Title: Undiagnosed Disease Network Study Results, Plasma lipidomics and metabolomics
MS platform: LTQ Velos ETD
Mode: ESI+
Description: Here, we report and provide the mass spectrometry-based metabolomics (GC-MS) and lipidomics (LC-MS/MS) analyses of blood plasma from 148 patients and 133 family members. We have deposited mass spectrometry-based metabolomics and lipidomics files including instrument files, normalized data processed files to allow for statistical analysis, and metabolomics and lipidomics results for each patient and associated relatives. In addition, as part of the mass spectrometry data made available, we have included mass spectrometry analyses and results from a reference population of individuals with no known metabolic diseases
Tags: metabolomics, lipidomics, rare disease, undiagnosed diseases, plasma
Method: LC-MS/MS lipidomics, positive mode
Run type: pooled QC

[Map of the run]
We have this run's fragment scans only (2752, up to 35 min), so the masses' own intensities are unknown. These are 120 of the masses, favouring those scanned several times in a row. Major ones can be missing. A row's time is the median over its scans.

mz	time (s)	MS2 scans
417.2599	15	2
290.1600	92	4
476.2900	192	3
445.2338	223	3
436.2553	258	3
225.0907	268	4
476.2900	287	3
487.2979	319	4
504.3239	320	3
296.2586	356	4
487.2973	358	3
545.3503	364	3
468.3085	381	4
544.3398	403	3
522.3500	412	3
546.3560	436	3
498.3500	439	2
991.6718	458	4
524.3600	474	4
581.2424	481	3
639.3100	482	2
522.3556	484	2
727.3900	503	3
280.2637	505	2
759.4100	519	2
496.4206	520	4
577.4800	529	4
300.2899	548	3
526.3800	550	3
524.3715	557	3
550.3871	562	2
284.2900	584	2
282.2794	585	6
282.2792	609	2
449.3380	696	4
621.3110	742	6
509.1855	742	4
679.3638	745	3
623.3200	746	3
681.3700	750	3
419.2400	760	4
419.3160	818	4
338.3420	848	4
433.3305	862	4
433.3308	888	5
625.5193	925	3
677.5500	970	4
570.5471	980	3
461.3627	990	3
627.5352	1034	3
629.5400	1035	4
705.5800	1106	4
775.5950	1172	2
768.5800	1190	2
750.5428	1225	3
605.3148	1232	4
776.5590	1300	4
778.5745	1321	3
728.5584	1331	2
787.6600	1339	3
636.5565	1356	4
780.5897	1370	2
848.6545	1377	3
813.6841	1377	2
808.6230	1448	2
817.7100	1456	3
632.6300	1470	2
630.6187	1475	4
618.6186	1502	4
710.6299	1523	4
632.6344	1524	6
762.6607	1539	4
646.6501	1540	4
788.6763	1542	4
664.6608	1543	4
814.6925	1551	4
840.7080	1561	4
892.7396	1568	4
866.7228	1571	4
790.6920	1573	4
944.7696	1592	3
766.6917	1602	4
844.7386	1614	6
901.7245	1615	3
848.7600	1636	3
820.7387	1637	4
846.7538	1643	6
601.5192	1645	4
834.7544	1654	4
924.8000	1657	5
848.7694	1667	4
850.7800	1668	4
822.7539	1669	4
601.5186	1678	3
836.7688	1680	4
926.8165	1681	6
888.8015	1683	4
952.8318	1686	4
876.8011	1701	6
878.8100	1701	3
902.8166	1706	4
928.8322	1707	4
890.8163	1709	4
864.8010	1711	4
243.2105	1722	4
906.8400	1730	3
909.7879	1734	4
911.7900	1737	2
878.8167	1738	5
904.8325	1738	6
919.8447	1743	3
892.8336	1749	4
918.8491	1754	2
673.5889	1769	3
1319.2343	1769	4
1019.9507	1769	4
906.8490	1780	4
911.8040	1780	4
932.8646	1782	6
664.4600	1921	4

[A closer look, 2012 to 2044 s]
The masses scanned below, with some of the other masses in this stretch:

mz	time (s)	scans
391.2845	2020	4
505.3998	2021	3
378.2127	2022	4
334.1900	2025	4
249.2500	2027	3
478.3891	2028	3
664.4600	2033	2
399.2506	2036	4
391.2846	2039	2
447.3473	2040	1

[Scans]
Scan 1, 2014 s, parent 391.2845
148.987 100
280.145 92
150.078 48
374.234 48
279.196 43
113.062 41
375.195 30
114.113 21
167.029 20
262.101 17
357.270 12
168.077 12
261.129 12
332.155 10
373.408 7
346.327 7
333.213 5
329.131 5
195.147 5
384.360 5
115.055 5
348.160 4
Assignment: The ion is C24H39O4+. This scan alone may not settle the call. Much of the strong signal is not assigned to this ion.

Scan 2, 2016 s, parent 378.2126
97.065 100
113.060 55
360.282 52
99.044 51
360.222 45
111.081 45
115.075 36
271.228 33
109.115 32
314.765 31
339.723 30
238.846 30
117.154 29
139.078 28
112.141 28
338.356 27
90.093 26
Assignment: Tentative composition C17H32NO8+. This spectrum alone may not be enough to confirm it.

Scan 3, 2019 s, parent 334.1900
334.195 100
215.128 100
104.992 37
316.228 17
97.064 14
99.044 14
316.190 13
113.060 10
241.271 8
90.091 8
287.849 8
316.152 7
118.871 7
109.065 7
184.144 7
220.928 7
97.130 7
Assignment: Small ions: 113.060 C6H9O2+, 109.065 C7H9O+, 99.044 C5H7O2+. Formula: undetermined. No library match.

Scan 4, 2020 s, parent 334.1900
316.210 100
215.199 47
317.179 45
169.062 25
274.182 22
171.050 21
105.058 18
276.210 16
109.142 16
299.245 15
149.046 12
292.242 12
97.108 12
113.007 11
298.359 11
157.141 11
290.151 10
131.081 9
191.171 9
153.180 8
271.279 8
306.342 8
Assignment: Small ions: 131.081 C5H11N2O2+. Formula: undetermined. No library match.

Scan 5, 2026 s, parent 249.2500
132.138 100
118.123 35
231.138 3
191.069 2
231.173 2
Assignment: Formula: undetermined. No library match.

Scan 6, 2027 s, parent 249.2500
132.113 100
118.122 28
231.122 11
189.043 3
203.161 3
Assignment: Formula: undetermined. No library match.

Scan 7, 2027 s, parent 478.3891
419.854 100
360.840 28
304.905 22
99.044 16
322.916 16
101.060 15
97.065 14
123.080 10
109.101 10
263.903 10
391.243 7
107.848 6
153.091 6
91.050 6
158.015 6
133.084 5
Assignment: Tentative composition C29H52NO4+. This scan alone may not settle the call.

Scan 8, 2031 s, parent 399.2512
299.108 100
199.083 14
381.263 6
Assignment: The ion is C18H40O7P+. This scan alone may not settle the call. Much of the strong signal is not assigned to this ion.

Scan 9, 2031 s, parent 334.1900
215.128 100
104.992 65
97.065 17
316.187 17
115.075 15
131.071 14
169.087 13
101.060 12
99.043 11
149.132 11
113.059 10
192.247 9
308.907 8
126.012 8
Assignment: Small ions: 169.087 C9H13O3+, 101.060 C5H9O2+, 97.065 C6H9O+. Formula: undetermined. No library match.

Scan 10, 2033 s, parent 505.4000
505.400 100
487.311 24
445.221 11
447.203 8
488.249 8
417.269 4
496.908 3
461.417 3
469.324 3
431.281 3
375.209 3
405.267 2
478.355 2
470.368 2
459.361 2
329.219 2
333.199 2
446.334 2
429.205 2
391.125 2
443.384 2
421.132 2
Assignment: Tentative composition C30H53N2O4+. This scan alone may not settle the call.

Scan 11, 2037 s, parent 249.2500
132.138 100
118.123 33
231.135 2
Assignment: Formula: undetermined. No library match.

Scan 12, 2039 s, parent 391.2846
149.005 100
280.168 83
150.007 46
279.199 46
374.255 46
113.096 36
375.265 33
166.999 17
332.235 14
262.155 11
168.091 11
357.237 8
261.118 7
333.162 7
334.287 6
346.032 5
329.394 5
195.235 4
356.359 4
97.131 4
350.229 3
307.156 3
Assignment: Tentative composition C24H39O4+. This scan alone may not settle the call.

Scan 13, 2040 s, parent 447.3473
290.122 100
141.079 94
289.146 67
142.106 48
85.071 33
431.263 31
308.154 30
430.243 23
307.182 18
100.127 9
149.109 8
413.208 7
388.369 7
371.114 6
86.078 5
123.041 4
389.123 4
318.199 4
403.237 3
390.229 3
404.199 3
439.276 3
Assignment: Tentative composition C28H47O4+. This scan alone may not settle the call. Much of the strong signal is not assigned to this ion.

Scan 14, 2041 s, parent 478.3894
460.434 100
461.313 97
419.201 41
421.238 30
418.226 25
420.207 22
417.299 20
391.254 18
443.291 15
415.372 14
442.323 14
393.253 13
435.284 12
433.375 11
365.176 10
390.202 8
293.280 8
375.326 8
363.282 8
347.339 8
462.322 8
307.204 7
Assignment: Tentative composition C29H52NO4+. This scan alone may not settle the call.

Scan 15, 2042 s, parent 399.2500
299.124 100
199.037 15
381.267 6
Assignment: The ion is C18H40O7P+. This scan alone may not settle the call.

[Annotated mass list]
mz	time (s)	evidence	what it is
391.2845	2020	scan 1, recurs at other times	probably C24H39O4+ (the spectrum may be mixed) (perhaps background, or a peak's tail)
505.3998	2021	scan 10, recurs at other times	tentatively C30H53N2O4+ (perhaps background, or a peak's tail)
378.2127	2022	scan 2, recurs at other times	tentatively C17H32NO8+ (perhaps background, or a peak's tail)
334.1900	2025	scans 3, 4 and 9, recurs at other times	no label (perhaps background, or a peak's tail)
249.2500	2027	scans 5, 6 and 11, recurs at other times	no label (perhaps background, or a peak's tail)
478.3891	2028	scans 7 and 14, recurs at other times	tentatively C29H52NO4+ (perhaps background, or a peak's tail)
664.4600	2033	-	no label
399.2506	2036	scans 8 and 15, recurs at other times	probably C18H40O7P+ (the spectrum may be mixed) (perhaps background, or a peak's tail)
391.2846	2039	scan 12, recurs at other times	tentatively C24H39O4+ (perhaps background, or a peak's tail)
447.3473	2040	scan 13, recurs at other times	tentatively C28H47O4+ (the spectrum may be mixed) (perhaps background, or a peak's tail)